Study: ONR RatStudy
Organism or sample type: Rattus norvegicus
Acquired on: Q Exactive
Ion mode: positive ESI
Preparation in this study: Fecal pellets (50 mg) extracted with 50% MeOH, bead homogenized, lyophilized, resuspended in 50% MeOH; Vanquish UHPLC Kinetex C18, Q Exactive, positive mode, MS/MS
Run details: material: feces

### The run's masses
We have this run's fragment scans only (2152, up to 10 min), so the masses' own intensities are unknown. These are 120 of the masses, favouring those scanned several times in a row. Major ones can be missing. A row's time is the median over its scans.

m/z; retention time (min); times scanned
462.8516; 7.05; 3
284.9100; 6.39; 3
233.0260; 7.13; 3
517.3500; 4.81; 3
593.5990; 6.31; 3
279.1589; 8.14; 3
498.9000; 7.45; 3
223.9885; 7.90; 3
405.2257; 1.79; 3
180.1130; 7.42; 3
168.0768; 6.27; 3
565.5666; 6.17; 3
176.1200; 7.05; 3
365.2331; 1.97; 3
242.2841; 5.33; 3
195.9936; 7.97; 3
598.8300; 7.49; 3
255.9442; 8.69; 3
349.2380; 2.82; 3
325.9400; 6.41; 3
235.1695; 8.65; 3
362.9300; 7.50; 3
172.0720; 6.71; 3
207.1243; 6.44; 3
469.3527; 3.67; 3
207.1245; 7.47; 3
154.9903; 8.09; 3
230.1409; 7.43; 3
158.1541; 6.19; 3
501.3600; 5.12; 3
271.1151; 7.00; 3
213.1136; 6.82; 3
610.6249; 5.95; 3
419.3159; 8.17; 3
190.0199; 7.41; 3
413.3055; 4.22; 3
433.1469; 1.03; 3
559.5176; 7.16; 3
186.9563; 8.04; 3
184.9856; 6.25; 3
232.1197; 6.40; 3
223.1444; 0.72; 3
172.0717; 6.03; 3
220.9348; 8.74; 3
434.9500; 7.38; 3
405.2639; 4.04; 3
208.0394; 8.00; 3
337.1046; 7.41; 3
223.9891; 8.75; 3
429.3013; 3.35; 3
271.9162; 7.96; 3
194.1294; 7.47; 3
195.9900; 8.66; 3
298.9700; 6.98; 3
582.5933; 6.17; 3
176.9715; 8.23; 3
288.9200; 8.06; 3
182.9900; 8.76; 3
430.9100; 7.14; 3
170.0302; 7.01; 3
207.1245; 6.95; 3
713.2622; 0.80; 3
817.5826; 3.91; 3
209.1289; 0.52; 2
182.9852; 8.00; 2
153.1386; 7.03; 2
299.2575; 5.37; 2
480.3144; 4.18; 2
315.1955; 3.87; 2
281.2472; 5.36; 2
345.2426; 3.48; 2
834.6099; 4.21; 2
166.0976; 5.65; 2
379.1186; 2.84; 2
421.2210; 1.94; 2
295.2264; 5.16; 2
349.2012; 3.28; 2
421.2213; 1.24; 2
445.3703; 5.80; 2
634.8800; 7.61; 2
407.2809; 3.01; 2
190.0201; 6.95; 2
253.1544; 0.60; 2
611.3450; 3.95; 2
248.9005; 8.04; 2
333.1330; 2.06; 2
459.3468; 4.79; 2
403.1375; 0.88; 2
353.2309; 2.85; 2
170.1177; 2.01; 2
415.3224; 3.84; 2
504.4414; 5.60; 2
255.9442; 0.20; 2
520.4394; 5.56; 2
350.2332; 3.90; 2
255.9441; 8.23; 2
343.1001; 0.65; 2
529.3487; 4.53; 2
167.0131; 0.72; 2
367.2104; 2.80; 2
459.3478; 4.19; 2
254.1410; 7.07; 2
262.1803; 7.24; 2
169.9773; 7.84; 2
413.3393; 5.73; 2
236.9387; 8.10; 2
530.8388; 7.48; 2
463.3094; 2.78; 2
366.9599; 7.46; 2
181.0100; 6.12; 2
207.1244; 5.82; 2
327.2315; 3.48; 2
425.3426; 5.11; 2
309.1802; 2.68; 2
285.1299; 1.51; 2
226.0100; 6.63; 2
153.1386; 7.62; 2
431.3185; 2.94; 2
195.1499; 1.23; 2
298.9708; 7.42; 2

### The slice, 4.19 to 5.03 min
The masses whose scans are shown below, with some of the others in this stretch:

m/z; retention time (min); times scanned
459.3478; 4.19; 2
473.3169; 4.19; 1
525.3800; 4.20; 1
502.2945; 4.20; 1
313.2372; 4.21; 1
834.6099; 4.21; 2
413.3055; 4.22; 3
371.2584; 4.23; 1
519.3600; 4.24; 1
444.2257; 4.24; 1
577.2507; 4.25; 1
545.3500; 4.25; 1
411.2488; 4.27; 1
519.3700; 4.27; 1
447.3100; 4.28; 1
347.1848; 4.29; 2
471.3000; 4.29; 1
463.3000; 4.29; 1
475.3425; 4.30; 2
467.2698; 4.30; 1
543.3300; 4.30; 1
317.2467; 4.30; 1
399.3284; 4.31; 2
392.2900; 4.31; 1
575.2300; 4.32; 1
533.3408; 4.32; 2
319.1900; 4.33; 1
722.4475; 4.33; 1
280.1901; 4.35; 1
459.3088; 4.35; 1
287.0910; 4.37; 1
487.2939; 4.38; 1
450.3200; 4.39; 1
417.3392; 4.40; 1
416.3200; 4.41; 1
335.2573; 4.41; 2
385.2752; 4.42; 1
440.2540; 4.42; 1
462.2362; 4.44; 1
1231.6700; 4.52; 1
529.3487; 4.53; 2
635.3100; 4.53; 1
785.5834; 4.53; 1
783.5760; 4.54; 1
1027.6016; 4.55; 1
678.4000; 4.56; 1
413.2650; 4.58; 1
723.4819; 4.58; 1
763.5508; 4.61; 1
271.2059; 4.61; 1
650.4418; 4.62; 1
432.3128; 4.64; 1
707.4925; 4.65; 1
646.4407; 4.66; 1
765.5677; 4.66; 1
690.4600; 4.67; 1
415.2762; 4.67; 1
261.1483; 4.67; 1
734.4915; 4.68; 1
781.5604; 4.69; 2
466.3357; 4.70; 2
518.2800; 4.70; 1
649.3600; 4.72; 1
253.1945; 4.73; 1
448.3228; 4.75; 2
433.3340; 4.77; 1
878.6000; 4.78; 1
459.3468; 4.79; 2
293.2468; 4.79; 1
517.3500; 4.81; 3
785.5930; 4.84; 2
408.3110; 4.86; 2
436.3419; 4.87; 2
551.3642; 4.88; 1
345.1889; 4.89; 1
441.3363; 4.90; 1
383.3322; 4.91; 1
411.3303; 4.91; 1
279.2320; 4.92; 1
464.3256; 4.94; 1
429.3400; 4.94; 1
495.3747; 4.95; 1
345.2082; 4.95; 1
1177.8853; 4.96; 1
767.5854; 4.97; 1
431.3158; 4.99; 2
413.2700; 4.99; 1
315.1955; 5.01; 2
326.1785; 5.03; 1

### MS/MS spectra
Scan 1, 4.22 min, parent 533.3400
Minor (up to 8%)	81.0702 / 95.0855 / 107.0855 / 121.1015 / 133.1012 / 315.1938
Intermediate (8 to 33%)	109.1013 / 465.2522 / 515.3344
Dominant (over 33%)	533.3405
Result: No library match. No formula scored well. Small ions: 133.1012 C10H13+, 121.1015 C9H13+, 109.1013 C8H13+, 107.0855 C8H11+, 95.0855 C7H11+, 81.0702 C6H9+.

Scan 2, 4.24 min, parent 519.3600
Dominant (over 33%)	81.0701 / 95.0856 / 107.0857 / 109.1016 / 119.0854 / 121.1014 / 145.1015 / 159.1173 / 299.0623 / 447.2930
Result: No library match. No formula scored well. Small ions: 159.1173 C12H15+, 145.1015 C11H13+, 121.1014 C9H13+, 119.0854 C9H11+, 109.1016 C8H13+, 107.0857 C8H11+, 95.0856 C7H11+, 81.0701 C6H9+.

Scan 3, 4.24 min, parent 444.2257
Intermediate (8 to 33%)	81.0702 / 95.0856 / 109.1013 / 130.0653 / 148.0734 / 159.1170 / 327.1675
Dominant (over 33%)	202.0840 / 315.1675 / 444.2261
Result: Ion formula probably C25H31N3NaO3+. This scan alone may not settle the call.
Peaks: m/z 81.0702 C6H9+; m/z 95.0856 C7H11+; m/z 109.1013 C8H13+; m/z 130.0653 C9H8N+; m/z 148.0734 C7H11NNaO+; m/z 159.1170 C12H15+; m/z 202.0840 C10H13NNaO2+; m/z 315.1675 C16H24N2NaO3+; m/z 327.1675 C17H24N2NaO3+; m/z 444.2261 C25H31N3NaO3+ (precursor)

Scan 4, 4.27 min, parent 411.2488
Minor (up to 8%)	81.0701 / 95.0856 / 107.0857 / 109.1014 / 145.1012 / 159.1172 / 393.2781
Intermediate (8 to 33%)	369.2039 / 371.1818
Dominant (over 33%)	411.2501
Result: Ion formula probably C24H36NaO4+. This ion alone may not settle the call.
Peaks: m/z 81.0701 C6H9+; m/z 95.0856 C7H11+; m/z 107.0857 C8H11+; m/z 109.1014 C8H13+; m/z 145.1012 C11H13+; m/z 159.1172 C12H15+; m/z 369.2039 C21H30NaO4+ (C3H6 lost); m/z 411.2501 C24H36NaO4+ (precursor)

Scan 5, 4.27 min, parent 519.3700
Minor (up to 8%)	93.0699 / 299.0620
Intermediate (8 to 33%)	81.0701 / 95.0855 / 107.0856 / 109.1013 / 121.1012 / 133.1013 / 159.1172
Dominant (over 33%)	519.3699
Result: Ion formula probably C29H52NaO6+. This scan alone may not settle the call.
Peaks: m/z 81.0701 C6H9+; m/z 93.0699 C7H9+; m/z 95.0855 C7H11+; m/z 107.0856 C8H11+; m/z 109.1013 C8H13+; m/z 121.1012 C9H13+; m/z 133.1013 C10H13+; m/z 159.1172 C12H15+; m/z 519.3699 C29H52NaO6+ (precursor)

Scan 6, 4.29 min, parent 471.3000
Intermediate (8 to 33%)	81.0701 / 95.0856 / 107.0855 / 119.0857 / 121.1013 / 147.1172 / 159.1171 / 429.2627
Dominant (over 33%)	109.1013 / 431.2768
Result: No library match. No formula scored well. Small ions: 159.1171 C12H15+, 147.1172 C11H15+, 121.1013 C9H13+, 119.0857 C9H11+, 109.1013 C8H13+, 107.0855 C8H11+, 95.0856 C7H11+, 81.0701 C6H9+.

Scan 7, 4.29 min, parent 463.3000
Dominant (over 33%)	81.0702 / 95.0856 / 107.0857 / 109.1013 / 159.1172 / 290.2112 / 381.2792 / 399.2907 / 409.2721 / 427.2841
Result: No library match. No formula scored well. Small ions: 159.1172 C12H15+, 109.1013 C8H13+, 107.0857 C8H11+, 95.0856 C7H11+, 81.0702 C6H9+.

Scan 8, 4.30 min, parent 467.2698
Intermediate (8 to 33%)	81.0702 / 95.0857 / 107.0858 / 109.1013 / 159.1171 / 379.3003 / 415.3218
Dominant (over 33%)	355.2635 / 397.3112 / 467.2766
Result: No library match. No formula scored well. Small ions: 159.1171 C12H15+, 109.1013 C8H13+, 107.0858 C8H11+, 95.0857 C7H11+, 81.0702 C6H9+.

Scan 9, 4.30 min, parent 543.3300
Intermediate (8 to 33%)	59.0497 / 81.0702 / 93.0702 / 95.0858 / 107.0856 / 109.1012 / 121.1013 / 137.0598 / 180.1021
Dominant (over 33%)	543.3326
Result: Ion C32H47O7+, likely [M+H]+ of C32H46O7; structure open.
Peaks: m/z 59.0497 C3H7O+; m/z 81.0702 C6H9+; m/z 93.0702 C7H9+; m/z 95.0858 C7H11+; m/z 107.0856 C8H11+; m/z 109.1012 C8H13+; m/z 121.1013 C9H13+; m/z 137.0598 C8H9O2+; m/z 543.3326 C32H47O7+ (precursor)
Possible structures for C32H46O7 [M+H]+ (probability): 0.39 CC1(C(=O)O)CCC2(C)CCC3(C)C(=CC(=O)C4C5(C)CCC(OC(=O)C(=O)O)C(C)(C)C5CCC43C)C2C1; 0.15 CC(=O)OC1CCC2(C)C(CCC3(C)C2C(=O)C=C2C4CC(C)(C(=O)O)CCC4(C)CCC23C)C1(C)C(=O)O; 0.10 CC(=O)OC1C2C3=CC(=O)C4C5(C)CCCC(C)(C(=O)O)C5CCC4(C)C3(C)CCC2(C)CCC1(C)C(=O)O; 0.36 something else

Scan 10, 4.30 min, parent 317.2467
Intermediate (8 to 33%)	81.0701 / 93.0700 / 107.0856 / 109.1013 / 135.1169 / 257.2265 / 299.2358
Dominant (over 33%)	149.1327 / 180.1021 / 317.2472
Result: Composition C21H33O2+; not identified further.
Peaks: m/z 81.0701 C6H9+; m/z 93.0700 C7H9+; m/z 107.0856 C8H11+; m/z 109.1013 C8H13+; m/z 135.1169 C10H15+; m/z 149.1327 C11H17+; m/z 257.2265 C19H29+ (C2H4O2 lost); m/z 299.2358 C21H31O+ (H2O lost); m/z 317.2472 C21H33O2+ (precursor)

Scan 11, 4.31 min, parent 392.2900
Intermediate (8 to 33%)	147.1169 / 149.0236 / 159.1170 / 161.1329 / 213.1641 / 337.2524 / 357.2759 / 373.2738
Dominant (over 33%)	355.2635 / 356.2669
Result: Ion formula probably C24H39O4+. What was isolated is the M+1 isotope of that ion.

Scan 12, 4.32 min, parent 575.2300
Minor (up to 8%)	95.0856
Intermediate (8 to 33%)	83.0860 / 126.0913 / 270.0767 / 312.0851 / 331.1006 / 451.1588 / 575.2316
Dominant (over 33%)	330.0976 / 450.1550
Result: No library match. No formula scored well. Small ions: 95.0856 C7H11+, 83.0860 C6H11+.

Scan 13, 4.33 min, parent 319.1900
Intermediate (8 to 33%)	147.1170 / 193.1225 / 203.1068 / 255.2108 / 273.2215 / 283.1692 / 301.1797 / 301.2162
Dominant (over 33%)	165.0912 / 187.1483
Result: Composition C19H27O4+; not identified further. This scan alone may not settle the call.
Peaks: m/z 147.1170 C11H15+; m/z 165.0912 C10H13O2+; m/z 187.1483 C14H19+; m/z 193.1225 C12H17O2+; m/z 203.1068 C13H15O2+; m/z 283.1692 C19H23O2+ (2 H2O lost); m/z 301.1797 C19H25O3+ (H2O lost)

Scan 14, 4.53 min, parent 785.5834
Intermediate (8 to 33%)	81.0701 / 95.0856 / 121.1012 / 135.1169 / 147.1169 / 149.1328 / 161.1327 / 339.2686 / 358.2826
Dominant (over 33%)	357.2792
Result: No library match. No formula scored well. Small ions: 161.1327 C12H17+, 149.1328 C11H17+, 147.1169 C11H15+, 135.1169 C10H15+, 121.1012 C9H13+, 95.0856 C7H11+, 81.0701 C6H9+.

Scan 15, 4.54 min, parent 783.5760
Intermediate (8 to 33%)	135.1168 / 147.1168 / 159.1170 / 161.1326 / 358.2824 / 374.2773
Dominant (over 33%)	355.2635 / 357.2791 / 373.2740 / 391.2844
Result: Ion formula probably C48H79O8+.
Peaks: m/z 135.1168 C10H15+; m/z 147.1168 C11H15+; m/z 159.1170 C12H15+; m/z 161.1326 C12H17+; m/z 355.2635 C24H35O2+; m/z 357.2791 C24H37O2+; m/z 373.2740 C24H37O3+; m/z 391.2844 C24H39O4+
Possible structures for C48H78O8 [M+H]+ (probability): 0.29 CC(CCC(=O)OC1CCC2(C)C(C1)CC(O)C1C2CC(O)C2(C)C(C(C)CCC(=O)O)CCC12)C1CCC2C3CCC4CC(O)CCC4(C)C3CC(O)C12C; 0.14 CC(CCC(=O)O)C1CCC2C3C(O)CC4CC(OC(=O)CCC(C)C5CCC6C7C(O)CC8CC(O)CCC8(C)C7CC(O)C56C)CCC4(C)C3CCC12C; 0.04 CC(CCC(=O)OC1CCC2(C)C(C1)CC(O)C1C2CC(O)C2(C)C(C(C)CCC(=O)O)CCC12)C1CCC2C3C(O)CC4CC(O)CCC4(C)C3CCC12C; 0.53 something else

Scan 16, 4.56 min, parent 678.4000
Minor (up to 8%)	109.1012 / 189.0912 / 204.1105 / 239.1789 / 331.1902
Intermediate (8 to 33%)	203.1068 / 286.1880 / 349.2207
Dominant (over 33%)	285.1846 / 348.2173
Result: Ion formula probably C40H56NO8+. This ion alone may not settle the call.
Peaks: m/z 203.1068 C13H15O2+; m/z 285.1846 C19H25O2+; m/z 348.2173 C20H30NO4+

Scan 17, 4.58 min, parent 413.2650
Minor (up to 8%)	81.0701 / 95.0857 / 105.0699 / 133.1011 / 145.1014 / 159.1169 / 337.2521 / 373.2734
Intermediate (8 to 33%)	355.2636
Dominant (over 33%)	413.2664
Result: Ion C24H38NaO4+, likely [M+Na]+ of C24H38O4; structure open. Class: Steroids and steroid derivatives.
Peaks: m/z 81.0701 C6H9+; m/z 95.0857 C7H11+; m/z 105.0699 C8H9+; m/z 133.1011 C10H13+; m/z 145.1014 C11H13+; m/z 159.1169 C12H15+; m/z 413.2664 C24H38NaO4+ (precursor)
Possible structures for C24H38O4 [M+Na]+ (probability): 0.21 Apocholic acid, CC(CCC(=O)O)C1CCC2=C3CCC4CC(O)CCC4(C)C3CC(O)C21C; 0.19 3a,7k-chenodeoxy-cholic-acid, CC(CCC(=O)O)C1CCC2C3C(=O)CC4CC(O)CCC4(C)C3CCC12C; 0.06 6beta-Hydroxy-3-oxo-5beta-cholan-24-oic Acid, CC(CCC(=O)O)C1CCC2C3CC(O)C4CC(=O)CCC4(C)C3CCC12C; 0.06 3beta-Hydroxy-11-oxo-5beta-cholan-24-oic Acid, CC(CCC(=O)O)C1CCC2C3CCC4CC(O)CCC4(C)C3C(=O)CC12C; 0.48 something else

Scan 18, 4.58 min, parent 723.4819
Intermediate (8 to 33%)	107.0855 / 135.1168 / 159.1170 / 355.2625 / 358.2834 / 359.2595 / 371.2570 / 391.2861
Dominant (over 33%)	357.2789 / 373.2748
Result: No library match. No formula scored well. Small ions: 159.1170 C12H15+, 135.1168 C10H15+, 107.0855 C8H11+.

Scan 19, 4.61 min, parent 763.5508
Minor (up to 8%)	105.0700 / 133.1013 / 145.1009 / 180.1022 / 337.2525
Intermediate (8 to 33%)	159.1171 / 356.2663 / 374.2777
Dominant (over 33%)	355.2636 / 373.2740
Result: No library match. No formula scored well. Small ions: 159.1171 C12H15+, 105.0700 C8H9+.

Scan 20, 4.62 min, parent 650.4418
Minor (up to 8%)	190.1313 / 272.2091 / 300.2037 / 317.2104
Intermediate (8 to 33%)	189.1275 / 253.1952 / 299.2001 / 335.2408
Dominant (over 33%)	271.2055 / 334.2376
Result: Ion formula probably C40H60NO6+. This ion alone may not settle the call.
Peaks: m/z 189.1275 C13H17O+; m/z 253.1952 C19H25+; m/z 271.2055 C19H27O+; m/z 299.2001 C20H27O2+; m/z 334.2376 C20H32NO3+

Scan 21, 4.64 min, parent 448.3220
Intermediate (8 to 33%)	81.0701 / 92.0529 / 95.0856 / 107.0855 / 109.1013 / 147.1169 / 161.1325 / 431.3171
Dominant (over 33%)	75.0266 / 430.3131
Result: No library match. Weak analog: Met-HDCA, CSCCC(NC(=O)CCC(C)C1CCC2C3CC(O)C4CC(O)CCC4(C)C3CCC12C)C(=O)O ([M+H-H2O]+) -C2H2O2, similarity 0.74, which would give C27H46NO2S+. No formula scored well. Neutral losses: H2O to 430.3131. Small ions: 161.1325 C12H17+, 147.1169 C11H15+, 109.1013 C8H13+, 107.0855 C8H11+, 95.0856 C7H11+, 81.0701 C6H9+.

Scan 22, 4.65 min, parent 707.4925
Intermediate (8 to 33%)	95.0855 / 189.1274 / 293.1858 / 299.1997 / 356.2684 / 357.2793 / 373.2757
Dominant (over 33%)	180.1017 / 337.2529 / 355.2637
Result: Ion formula probably C32H71N2O14+. This ion alone may not settle the call.
Peaks: m/z 95.0855 C7H11+; m/z 180.1017 C10H14NO2+; m/z 189.1274 C13H17O+; m/z 293.1858 C16H25N2O3+; m/z 299.1997 C20H27O2+; m/z 337.2529 C24H33O+; m/z 355.2637 C24H35O2+; m/z 357.2793 C24H37O2+; m/z 373.2757 C24H37O3+

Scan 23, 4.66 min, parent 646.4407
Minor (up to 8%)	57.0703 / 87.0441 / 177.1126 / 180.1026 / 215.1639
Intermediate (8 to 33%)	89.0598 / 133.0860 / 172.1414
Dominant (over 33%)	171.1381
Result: [M+NH4]+ of C30H60O13, probably CCCCCCCC(=O)OCCOCCOCCOCCOCCOCCOCCOCCOCCOCCOCCO. Class: Fatty Acyls.
Peaks: m/z 89.0598 C4H9O2+ (piece *CCOCCO); m/z 133.0860 C6H13O3+ (piece *CCOCCOCCO); m/z 171.1381 C10H19O2+ (piece *CCOC(=O)CCCCCCC)
Possible structures for C30H60O13 [M+NH4]+ (probability): 0.73 CCCCCCCC(=O)OCCOCCOCCOCCOCCOCCOCCOCCOCCOCCOCCO; 0.07 CCCCC(CC)C(=O)OCCOCCOCCOCCOCCOCCOCCOCCOCCOCCOCCO; 0.20 something else

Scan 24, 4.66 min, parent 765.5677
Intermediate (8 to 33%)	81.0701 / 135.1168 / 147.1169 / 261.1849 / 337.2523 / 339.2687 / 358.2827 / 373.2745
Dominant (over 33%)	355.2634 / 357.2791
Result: Tentatively CC(CCC(=O)OC1CCC2(C)C(C1)CC(O)C1C2CCC2(C)C(C(C)CCC(=O)O)CCC12)C1CCC2C3C(=O)CC4CC(O)CCC4(C)C3CCC12C or a related isomer (C48H76O7, [M+H]+). Class: Steroids and steroid derivatives. This scan alone may not settle the call.
Peaks: m/z 81.0701 C6H9+; m/z 135.1168 C10H15+; m/z 147.1169 C11H15+; m/z 261.1849 C17H25O2+; m/z 337.2523 C24H33O+; m/z 339.2687 C24H35O+; m/z 355.2634 C24H35O2+; m/z 357.2791 C24H37O2+; m/z 373.2745 C24H37O3+
Possible structures (probability): 0.22 CC(CCC(=O)OC1CCC2(C)C(C1)CC(O)C1C2CCC2(C)C(C(C)CCC(=O)O)CCC12)C1CCC2C3C(=O)CC4CC(O)CCC4(C)C3CCC12C as [M+H]+; 0.07 CC(CCC(=O)O)C1CCC2C3C(O)CC4CC(OC(=O)CCC(C)C5CCC6C7C(O)CC8CC(O)CCC8(C)C7CC(O)C56C)CCC4(C)C3CCC12C as [M+H-H2O]+; 0.04 CC(CCC(=O)OC1CCC2(C)C(CCC3C2CC(O)C2(C)C(C(C)CCC(=O)O)CCC32)C1)C1CCC2C3CCC4CC(O)CCC4(C)C3CC(=O)C12C as [M+H]+; 0.67 something else

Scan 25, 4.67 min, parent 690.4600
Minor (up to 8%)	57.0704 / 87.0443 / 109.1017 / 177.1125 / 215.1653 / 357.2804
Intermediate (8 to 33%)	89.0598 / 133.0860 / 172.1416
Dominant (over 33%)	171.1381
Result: [M+NH4]+ of C32H64O14, probably CCCCCCCC(=O)OCCOCCOCCOCCOCCOCCOCCOCCOCCOCCOCCOCCO. Class: Fatty Acyls.
Peaks: m/z 57.0704 C4H9+ (piece *CCCC); m/z 89.0598 C4H9O2+ (piece *CCOCCO); m/z 133.0860 C6H13O3+ (piece *CCOCCOCCO); m/z 171.1381 C10H19O2+ (piece *CCOC(=O)CCCCCCC)
Possible structures for C32H64O14 [M+NH4]+ (probability): 0.76 CCCCCCCC(=O)OCCOCCOCCOCCOCCOCCOCCOCCOCCOCCOCCOCCO; 0.24 something else

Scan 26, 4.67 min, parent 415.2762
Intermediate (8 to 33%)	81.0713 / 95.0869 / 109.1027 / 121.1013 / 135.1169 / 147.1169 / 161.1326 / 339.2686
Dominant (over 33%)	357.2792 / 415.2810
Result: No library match. No formula scored well. Small ions: 161.1326 C12H17+, 147.1169 C11H15+, 135.1169 C10H15+, 121.1013 C9H13+.

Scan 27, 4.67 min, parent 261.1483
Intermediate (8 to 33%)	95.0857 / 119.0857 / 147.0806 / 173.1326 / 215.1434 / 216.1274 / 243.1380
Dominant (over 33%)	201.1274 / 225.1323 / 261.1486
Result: Ion C16H21O3+, likely [M+H]+ of C16H20O3; structure open.
Peaks: m/z 95.0857 C7H11+; m/z 119.0857 C9H11+; m/z 147.0806 C10H11O+; m/z 173.1326 C13H17+ (C3H4O3 lost); m/z 201.1274 C14H17O+ (C2H4O2 lost); m/z 215.1434 C15H19O+ (CH2O2 lost); m/z 243.1380 C16H19O2+ (H2O lost); m/z 261.1486 C16H21O3+ (precursor)

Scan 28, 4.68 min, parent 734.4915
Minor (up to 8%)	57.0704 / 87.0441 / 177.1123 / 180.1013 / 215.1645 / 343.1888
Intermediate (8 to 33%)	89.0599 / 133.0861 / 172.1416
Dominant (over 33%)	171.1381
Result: [M+NH4]+ of C34H68O15, probably CCCCCCCC(=O)OCCOCCOCCOCCOCCOCCOCCOCCOCCOCCOCCOCCOCCO. Class: Fatty Acyls.
Peaks: m/z 89.0599 C4H9O2+ (piece *CCOCCO); m/z 133.0861 C6H13O3+ (piece *CCOCCOCCO); m/z 171.1381 C10H19O2+ (piece *CCOC(=O)CCCCCCC)
Possible structures for C34H68O15 [M+NH4]+ (probability): 0.73 CCCCCCCC(=O)OCCOCCOCCOCCOCCOCCOCCOCCOCCOCCOCCOCCOCCO; 0.04 CCCCC(CC)C(=O)OCCOCCOCCOCCOCCOCCOCCOCCOCCOCCOCCOCCOCCO; 0.23 something else

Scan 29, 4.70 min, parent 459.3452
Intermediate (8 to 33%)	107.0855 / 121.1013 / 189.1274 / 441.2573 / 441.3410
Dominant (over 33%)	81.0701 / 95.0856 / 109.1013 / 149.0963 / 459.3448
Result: Ion formula probably C29H47O4+.
Peaks: m/z 81.0701 C6H9+; m/z 95.0856 C7H11+; m/z 107.0855 C8H11+; m/z 109.1013 C8H13+; m/z 121.1013 C9H13+; m/z 149.0963 C10H13O+; m/z 189.1274 C13H17O+; m/z 459.3448 C29H47O4+ (precursor)

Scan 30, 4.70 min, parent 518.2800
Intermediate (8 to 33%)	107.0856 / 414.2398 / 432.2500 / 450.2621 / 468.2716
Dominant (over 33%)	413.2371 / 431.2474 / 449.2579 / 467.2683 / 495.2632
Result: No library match. Formula candidates: C25H44NO8S+ 0.10. Small ions: 107.0856 C8H11+.

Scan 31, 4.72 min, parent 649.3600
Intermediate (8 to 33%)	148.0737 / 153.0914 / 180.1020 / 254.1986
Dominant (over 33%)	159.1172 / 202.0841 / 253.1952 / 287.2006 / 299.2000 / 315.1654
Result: Ion formula probably C34H50N4NaO7+.
Peaks: m/z 148.0737 C7H11NNaO+; m/z 153.0914 C9H13O2+; m/z 159.1172 C12H15+; m/z 180.1020 C10H14NO2+; m/z 202.0841 C10H13NNaO2+; m/z 253.1952 C19H25+; m/z 287.2006 C19H27O2+

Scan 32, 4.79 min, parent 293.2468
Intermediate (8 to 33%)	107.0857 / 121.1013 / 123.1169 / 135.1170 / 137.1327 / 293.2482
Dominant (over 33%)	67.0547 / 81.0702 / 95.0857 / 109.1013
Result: Composition C19H33O2+; not identified further. Class: Fatty Acyls.
Peaks: m/z 67.0547 C5H7+; m/z 81.0702 C6H9+; m/z 95.0857 C7H11+; m/z 107.0857 C8H11+; m/z 109.1013 C8H13+; m/z 121.1013 C9H13+; m/z 123.1169 C9H15+; m/z 135.1170 C10H15+; m/z 137.1327 C10H17+; m/z 293.2482 C19H33O2+ (precursor)

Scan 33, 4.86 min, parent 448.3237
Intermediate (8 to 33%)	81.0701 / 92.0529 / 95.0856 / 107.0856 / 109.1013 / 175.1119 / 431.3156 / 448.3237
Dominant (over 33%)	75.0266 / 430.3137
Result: Ion formula probably C27H46NO2S+.
Peaks: m/z 75.0266 C3H7S+; m/z 81.0701 C6H9+; m/z 92.0529 C3H10NS+; m/z 95.0856 C7H11+; m/z 107.0856 C8H11+; m/z 109.1013 C8H13+; m/z 175.1119 C12H15O+; m/z 430.3137 C27H44NOS+ (H2O lost); m/z 448.3237 C27H46NO2S+ (precursor)

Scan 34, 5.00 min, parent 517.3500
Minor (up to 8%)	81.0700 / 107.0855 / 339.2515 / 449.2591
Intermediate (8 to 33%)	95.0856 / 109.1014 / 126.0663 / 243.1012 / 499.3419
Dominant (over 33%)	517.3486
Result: Ion formula probably C29H50NaO6+. This scan alone may not settle the call.
Peaks: m/z 81.0700 C6H9+; m/z 95.0856 C7H11+; m/z 107.0855 C8H11+; m/z 109.1014 C8H13+; m/z 499.3419 C29H48NaO5+ (H2O lost); m/z 517.3486 C29H50NaO6+ (precursor)

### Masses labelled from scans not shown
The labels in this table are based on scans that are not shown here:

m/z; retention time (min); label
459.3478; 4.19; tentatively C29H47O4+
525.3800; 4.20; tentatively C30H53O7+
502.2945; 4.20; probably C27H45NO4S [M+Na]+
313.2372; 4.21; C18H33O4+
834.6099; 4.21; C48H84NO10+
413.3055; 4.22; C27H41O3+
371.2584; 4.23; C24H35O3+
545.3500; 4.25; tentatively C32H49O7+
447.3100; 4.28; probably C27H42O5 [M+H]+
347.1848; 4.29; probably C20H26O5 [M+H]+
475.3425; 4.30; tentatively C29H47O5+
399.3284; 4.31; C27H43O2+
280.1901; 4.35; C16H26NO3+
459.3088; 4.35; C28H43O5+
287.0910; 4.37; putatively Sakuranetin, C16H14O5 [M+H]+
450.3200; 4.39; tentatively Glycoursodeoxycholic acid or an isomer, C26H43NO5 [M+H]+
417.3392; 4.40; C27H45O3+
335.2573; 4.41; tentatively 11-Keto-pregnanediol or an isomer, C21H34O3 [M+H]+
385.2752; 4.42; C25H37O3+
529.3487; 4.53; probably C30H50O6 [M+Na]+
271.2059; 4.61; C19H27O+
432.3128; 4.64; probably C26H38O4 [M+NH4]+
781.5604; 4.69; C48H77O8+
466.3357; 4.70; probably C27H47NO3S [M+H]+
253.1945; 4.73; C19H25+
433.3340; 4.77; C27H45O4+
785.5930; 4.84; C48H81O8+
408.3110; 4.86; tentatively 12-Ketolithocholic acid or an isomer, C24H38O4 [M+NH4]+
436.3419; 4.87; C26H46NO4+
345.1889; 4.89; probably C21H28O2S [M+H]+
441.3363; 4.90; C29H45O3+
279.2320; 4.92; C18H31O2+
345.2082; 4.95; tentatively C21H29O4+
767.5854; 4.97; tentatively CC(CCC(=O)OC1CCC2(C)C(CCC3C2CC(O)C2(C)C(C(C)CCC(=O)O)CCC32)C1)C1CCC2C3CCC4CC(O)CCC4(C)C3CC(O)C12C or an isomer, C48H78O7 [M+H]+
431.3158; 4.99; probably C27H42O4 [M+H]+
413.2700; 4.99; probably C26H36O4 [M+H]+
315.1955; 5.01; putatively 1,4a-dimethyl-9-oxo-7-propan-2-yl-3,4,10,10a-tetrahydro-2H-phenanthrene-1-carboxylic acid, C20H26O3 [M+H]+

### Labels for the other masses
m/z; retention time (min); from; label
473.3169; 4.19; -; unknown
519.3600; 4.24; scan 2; unknown
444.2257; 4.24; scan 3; tentatively C25H31N3NaO3+
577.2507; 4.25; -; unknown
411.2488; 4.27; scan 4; tentatively C24H36NaO4+
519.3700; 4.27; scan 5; tentatively C29H52NaO6+
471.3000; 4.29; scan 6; unknown
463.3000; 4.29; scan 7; unknown
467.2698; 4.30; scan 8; unknown
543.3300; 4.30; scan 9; probably C32H46O7 [M+H]+
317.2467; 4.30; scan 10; C21H33O2+
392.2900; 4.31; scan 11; perhaps an isotope peak of C24H39O4+
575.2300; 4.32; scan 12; unknown
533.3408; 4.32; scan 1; unknown
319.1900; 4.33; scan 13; probably C19H27O4+
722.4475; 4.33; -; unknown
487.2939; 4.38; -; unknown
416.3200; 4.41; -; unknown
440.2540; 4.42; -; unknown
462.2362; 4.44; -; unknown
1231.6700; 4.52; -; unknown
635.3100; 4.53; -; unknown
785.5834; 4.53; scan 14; unknown
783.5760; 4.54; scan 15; tentatively C48H79O8+
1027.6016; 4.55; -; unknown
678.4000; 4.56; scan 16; tentatively C40H56NO8+
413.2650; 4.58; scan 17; probably C24H38O4 [M+Na]+
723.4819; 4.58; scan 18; unknown
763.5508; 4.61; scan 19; unknown
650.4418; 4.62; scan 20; tentatively C40H60NO6+
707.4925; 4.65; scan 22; tentatively C32H71N2O14+
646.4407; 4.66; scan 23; likely CCCCCCCC(=O)OCCOCCOCCOCCOCCOCCOCCOCCOCCOCCOCCO, C30H60O13 [M+NH4]+, usually a lab contaminant
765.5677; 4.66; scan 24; tentatively CC(CCC(=O)OC1CCC2(C)C(C1)CC(O)C1C2CCC2(C)C(C(C)CCC(=O)O)CCC12)C1CCC2C3C(=O)CC4CC(O)CCC4(C)C3CCC12C or an isomer, C48H76O7 [M+H]+
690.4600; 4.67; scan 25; likely CCCCCCCC(=O)OCCOCCOCCOCCOCCOCCOCCOCCOCCOCCOCCOCCO, C32H64O14 [M+NH4]+, usually a lab contaminant
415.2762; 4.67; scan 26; unknown
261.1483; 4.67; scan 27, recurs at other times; probably C16H20O3 [M+H]+ (perhaps background, or a peak's tail)
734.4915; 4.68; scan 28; likely CCCCCCCC(=O)OCCOCCOCCOCCOCCOCCOCCOCCOCCOCCOCCOCCOCCO, C34H68O15 [M+NH4]+, usually a lab contaminant
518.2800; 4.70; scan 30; unknown
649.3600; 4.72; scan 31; tentatively C34H50N4NaO7+
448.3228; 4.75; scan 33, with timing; probably [M+H-H2O]+ of the molecule that gives 466.3357 (C27H47NO3S)
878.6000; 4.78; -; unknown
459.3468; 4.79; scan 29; tentatively C29H47O4+
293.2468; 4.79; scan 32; C19H33O2+
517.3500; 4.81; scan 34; tentatively C29H50NaO6+
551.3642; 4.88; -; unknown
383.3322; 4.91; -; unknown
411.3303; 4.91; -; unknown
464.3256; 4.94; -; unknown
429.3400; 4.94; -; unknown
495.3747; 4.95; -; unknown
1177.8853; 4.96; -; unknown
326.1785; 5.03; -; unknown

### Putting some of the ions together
- At 4.70 min, 2 masses probably come from one molecule, C27H47NO3S: 466.3357 [M+H]+ and 448.3228 [M+H-H2O]+.